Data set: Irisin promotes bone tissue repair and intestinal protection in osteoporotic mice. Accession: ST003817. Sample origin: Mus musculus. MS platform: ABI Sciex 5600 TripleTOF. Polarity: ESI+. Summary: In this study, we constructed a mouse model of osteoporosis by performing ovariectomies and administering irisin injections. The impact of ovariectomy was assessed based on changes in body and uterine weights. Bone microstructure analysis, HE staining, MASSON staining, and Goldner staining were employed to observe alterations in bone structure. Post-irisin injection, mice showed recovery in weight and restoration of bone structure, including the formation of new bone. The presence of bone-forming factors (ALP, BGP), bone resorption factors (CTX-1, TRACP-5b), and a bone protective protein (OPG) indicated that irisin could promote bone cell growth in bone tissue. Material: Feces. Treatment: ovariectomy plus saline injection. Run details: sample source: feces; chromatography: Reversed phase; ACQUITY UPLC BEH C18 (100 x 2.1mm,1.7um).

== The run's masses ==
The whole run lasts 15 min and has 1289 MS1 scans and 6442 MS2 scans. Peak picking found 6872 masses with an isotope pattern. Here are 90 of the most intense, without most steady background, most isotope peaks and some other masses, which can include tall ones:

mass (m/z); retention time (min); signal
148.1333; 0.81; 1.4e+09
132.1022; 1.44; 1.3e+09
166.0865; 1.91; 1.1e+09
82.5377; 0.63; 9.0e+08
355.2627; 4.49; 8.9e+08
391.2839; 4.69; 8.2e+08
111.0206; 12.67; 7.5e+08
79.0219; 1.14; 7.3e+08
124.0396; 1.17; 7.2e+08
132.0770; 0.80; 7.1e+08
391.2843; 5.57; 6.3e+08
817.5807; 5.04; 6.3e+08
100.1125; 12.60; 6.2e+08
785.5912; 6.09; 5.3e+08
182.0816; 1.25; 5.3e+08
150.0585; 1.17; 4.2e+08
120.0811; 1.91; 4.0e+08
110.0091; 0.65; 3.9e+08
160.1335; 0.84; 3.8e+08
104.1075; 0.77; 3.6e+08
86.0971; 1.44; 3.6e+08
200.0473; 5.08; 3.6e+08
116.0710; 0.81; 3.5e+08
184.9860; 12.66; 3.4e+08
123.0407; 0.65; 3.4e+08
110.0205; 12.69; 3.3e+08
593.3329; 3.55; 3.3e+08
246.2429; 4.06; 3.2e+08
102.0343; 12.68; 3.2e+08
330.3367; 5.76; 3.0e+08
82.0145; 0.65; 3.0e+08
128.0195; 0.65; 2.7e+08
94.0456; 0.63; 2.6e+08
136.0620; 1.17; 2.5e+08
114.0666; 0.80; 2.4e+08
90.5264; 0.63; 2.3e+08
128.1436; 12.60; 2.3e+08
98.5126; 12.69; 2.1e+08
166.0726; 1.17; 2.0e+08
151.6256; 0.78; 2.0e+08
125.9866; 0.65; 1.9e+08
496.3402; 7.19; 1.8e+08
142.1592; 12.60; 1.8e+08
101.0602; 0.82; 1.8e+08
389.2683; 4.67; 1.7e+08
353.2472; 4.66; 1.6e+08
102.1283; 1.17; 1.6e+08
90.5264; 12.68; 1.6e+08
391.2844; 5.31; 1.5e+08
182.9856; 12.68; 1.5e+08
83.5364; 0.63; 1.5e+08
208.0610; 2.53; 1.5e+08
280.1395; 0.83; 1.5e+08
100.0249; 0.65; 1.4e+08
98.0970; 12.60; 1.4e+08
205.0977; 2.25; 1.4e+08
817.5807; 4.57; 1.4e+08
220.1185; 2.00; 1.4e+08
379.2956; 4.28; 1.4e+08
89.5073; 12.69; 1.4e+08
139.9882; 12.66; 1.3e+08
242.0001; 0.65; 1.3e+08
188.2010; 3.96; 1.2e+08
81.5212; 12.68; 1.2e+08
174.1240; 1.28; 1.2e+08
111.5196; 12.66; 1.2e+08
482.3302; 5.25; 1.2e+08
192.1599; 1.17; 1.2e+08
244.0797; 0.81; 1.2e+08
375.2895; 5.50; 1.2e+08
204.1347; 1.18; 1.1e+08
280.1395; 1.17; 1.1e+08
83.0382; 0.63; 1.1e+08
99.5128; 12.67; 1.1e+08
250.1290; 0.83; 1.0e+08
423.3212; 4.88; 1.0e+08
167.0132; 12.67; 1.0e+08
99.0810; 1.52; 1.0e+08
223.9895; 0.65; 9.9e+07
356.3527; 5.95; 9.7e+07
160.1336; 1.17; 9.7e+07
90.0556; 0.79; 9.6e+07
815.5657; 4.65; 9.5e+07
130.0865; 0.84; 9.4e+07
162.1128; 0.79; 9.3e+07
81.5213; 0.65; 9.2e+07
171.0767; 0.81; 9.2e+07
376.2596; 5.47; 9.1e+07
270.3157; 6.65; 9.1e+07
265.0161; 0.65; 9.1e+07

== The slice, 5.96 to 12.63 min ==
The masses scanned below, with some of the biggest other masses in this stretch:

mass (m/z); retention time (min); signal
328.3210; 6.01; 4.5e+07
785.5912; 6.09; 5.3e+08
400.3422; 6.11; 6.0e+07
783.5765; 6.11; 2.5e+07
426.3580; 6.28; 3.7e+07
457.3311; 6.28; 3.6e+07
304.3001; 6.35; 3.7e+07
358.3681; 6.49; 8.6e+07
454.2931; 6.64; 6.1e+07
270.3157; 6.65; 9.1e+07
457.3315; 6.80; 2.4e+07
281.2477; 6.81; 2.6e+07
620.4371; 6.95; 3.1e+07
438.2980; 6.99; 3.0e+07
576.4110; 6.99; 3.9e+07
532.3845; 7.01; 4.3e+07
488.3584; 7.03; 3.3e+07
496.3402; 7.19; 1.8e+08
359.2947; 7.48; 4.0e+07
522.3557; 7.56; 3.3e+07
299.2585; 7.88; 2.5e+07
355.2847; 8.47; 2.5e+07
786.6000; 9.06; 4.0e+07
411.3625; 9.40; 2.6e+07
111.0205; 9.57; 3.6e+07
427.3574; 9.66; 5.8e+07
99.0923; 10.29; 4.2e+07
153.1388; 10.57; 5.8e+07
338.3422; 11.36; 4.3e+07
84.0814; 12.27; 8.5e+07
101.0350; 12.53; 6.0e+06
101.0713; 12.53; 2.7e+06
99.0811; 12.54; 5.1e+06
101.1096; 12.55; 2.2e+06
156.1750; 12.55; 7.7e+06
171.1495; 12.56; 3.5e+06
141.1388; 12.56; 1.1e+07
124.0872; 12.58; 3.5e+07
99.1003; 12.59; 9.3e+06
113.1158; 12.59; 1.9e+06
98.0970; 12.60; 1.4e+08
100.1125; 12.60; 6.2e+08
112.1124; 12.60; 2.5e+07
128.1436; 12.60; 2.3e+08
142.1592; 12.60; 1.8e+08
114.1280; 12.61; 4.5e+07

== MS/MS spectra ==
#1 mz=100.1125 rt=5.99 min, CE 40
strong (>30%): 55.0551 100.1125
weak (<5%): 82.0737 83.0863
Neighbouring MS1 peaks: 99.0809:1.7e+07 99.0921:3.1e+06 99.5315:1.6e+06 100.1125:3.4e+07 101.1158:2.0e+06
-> Composition C6H14N+; not identified further. Confidence 1.00.

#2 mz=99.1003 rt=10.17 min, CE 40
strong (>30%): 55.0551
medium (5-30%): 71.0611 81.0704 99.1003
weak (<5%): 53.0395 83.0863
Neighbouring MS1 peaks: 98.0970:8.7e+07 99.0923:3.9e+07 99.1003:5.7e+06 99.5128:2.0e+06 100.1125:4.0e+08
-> Unknown. The spectrum may be mixed.

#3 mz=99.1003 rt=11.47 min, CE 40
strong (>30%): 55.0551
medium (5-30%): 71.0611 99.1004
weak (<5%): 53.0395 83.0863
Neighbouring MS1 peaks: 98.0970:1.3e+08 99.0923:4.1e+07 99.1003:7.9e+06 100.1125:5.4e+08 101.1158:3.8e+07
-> Not annotated. The spectrum may be mixed.

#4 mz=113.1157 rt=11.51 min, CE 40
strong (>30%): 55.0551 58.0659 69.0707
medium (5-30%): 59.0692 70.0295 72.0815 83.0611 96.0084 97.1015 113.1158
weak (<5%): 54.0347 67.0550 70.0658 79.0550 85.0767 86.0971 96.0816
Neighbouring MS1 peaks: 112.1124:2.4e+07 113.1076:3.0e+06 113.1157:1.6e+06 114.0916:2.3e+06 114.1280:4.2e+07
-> Best ion formula, uncertain: C7H14N+. What was isolated is the M+1 isotope of that ion. Confidence 0.75. The spectrum may be mixed.

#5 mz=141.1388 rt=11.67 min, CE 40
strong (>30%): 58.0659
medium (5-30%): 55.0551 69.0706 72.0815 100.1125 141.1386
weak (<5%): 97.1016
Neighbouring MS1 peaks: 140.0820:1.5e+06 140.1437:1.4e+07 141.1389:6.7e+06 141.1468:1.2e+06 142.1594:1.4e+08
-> Assigned product ions: 100.1125 C6H14N+, 58.0659 C3H8N+, 55.0551 C4H7+. Likely formula C8H16N2 ([M+H]+, ion C8H17N2+). Confidence 0.85.

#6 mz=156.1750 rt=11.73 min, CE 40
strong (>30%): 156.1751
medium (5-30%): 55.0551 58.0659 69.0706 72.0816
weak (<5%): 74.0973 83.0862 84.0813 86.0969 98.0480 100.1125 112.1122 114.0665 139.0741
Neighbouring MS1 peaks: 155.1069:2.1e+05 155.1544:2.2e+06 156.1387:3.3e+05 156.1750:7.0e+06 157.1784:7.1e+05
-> Fragment formulas: 72.0816 C4H10N+, 58.0659 C3H8N+, 55.0551 C4H7+. Composition C10H22N+; not identified further. Confidence 0.99.

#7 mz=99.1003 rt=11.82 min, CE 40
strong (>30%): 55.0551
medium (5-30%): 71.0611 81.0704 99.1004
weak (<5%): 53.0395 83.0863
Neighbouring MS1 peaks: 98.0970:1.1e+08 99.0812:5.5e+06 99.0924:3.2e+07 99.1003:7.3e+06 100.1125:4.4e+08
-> No confident match or formula. The spectrum may be mixed.

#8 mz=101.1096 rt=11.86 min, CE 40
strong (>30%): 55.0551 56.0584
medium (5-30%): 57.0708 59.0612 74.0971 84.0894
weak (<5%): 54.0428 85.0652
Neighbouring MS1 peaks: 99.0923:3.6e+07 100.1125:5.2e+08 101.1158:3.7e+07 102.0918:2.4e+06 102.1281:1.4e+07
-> Low-mass fragments fit 74.0971 C4H12N+, 59.0612 C2H7N2+, 57.0708 C4H9+, 55.0551 C4H7+. The spectrum may be mixed.

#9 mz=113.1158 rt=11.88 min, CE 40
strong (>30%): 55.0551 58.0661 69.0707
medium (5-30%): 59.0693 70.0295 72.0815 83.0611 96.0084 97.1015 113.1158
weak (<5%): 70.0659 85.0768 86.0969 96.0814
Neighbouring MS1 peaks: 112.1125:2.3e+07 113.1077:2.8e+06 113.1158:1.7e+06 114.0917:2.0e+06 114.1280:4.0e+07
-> Best ion formula, uncertain: C7H14N+. What was isolated is the M+1 isotope of that ion. Confidence 0.52. The spectrum may be mixed.

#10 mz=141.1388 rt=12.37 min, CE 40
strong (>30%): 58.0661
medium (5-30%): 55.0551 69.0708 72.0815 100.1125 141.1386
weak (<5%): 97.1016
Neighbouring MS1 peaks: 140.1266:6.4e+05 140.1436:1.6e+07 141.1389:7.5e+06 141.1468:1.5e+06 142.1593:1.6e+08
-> Assigned product ions: 100.1125 C6H14N+, 72.0815 C4H10N+, 69.0708 C5H9+, 58.0661 C3H8N+, 55.0551 C4H7+. Likely formula C8H16N2 ([M+H]+, ion C8H17N2+). Confidence 0.85.

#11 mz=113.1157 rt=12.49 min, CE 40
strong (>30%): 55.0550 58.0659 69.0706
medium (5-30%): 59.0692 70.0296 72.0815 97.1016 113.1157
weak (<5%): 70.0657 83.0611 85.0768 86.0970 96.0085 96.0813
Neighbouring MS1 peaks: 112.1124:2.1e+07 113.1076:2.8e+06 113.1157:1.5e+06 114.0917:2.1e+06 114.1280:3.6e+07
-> Best ion formula, uncertain: C7H14N+. What was isolated is the M+1 isotope of that ion. Confidence 0.71. The spectrum may be mixed.

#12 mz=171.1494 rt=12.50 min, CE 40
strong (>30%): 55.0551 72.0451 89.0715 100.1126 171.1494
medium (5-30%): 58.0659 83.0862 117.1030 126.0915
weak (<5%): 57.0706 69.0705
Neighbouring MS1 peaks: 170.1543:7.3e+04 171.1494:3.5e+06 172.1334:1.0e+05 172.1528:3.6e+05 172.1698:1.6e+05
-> Assigned ions: 100.1126 C6H14N+, 89.0715 C3H9N2O+, 72.0451 C3H6NO+. Likely formula C9H18N2O ([M+H]+, ion C9H19N2O+). Confidence 0.90.

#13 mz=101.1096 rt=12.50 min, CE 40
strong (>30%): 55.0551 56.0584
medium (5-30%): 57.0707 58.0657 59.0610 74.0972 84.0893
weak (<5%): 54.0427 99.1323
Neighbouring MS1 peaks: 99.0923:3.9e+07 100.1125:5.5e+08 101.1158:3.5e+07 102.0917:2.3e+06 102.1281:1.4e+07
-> Low-mass fragments fit 74.0972 C4H12N+, 59.0610 C2H7N2+, 58.0657 C3H8N+, 57.0707 C4H9+, 55.0551 C4H7+. The spectrum may be mixed.

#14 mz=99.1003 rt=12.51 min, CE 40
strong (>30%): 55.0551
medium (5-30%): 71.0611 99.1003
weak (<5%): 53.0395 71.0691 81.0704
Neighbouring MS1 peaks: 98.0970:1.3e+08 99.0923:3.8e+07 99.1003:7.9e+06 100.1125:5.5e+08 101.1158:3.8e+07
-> Best ion formula, uncertain: C6H12N+. What was isolated is the M+1 isotope of that ion. Confidence 0.81. The spectrum may be mixed.

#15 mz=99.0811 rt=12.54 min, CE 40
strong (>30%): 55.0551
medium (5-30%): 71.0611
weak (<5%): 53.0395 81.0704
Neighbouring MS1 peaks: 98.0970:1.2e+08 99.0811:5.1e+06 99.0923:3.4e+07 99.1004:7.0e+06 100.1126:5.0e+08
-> Assigned product ions: 81.0704 C6H9+, 55.0551 C4H7+, 53.0395 C4H5+. Likely formula C6H10O ([M+H]+, ion C6H11O+). Confidence 0.72. The spectrum may be mixed.
Structure candidates for C6H10O [M+H]+, most likely first:
- 0.41 Mesityl oxide, CC(=O)C=C(C)C
- 0.05 2-Methyl-2-pentenal, CCC=C(C)C=O
- 0.03 4-Methyl-2-pentenal, CC(C)C=CC=O
- 0.51 none of these

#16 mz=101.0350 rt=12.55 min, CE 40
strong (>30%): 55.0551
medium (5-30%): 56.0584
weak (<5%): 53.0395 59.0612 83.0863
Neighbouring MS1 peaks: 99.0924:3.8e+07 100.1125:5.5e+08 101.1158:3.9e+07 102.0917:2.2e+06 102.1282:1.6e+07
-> Best ion formula, uncertain: C3H5N2O2+. The spectrum may be mixed.

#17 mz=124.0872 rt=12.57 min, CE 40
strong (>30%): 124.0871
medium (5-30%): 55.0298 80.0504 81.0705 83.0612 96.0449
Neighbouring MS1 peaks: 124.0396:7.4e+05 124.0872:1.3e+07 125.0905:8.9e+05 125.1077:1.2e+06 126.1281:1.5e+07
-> Fragment formulas: 83.0612 C4H7N2+, 80.0504 C5H6N+, 55.0298 C2H3N2+. Composition C6H10N3+; not identified further. Confidence 0.93.

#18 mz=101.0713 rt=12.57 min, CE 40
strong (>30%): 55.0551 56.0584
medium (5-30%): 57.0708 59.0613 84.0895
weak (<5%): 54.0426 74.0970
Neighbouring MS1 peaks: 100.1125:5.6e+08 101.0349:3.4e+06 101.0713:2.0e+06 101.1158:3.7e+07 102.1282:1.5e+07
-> Likely formula C4H8N2O ([M+H]+, ion C4H9N2O+). The spectrum may be mixed.

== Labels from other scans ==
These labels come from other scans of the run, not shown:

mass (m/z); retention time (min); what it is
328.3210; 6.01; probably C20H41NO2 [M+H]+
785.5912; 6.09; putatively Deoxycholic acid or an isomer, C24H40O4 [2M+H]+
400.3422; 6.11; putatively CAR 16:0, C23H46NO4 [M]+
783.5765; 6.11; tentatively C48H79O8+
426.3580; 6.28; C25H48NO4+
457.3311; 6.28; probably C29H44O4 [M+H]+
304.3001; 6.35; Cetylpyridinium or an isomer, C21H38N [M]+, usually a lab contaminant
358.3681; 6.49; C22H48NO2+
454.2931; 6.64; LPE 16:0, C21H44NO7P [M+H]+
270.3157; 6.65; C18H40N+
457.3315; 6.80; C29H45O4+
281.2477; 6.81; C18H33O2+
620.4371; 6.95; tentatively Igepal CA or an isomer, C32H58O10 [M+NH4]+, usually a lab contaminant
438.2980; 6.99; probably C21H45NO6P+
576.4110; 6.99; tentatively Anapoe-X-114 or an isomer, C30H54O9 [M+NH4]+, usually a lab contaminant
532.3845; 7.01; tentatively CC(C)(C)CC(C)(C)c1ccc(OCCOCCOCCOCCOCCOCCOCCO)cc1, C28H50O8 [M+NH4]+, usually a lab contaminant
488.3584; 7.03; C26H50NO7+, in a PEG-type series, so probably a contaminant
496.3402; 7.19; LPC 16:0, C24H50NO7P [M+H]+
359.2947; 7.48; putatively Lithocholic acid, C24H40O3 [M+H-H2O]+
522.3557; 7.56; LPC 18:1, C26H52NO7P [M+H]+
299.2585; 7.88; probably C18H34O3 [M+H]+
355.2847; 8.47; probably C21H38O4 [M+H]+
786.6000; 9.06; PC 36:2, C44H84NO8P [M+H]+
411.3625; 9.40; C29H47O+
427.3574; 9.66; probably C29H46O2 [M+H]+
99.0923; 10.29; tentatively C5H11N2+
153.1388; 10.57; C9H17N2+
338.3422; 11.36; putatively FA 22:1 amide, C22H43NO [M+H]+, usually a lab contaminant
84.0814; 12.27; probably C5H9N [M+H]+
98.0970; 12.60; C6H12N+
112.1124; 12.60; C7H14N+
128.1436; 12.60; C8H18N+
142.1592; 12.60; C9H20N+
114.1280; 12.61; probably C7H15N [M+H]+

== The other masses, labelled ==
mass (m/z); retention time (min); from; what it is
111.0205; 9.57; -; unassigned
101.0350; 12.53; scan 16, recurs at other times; tentatively C3H5N2O2+ (the spectrum may be mixed) (perhaps background, or a peak's tail)
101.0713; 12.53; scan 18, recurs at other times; probably C4H8N2O [M+H]+ (the spectrum may be mixed) (perhaps background, or a peak's tail)
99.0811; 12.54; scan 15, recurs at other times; probably C6H10O [M+H]+ (the spectrum may be mixed) (perhaps background, or a peak's tail)
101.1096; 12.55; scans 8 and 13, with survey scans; probably an isotope peak of 100.1125
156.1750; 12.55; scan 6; C10H22N+
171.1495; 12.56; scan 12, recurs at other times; probably C9H18N2O [M+H]+ (perhaps background, or a peak's tail)
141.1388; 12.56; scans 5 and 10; probably C8H16N2 [M+H]+
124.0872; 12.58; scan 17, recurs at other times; C6H10N3+ (perhaps background, or a peak's tail)
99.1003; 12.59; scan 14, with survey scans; probably an isotope peak of 98.0970
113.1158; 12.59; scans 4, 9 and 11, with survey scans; probably an isotope peak of 112.1124
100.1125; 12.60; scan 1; C6H14N+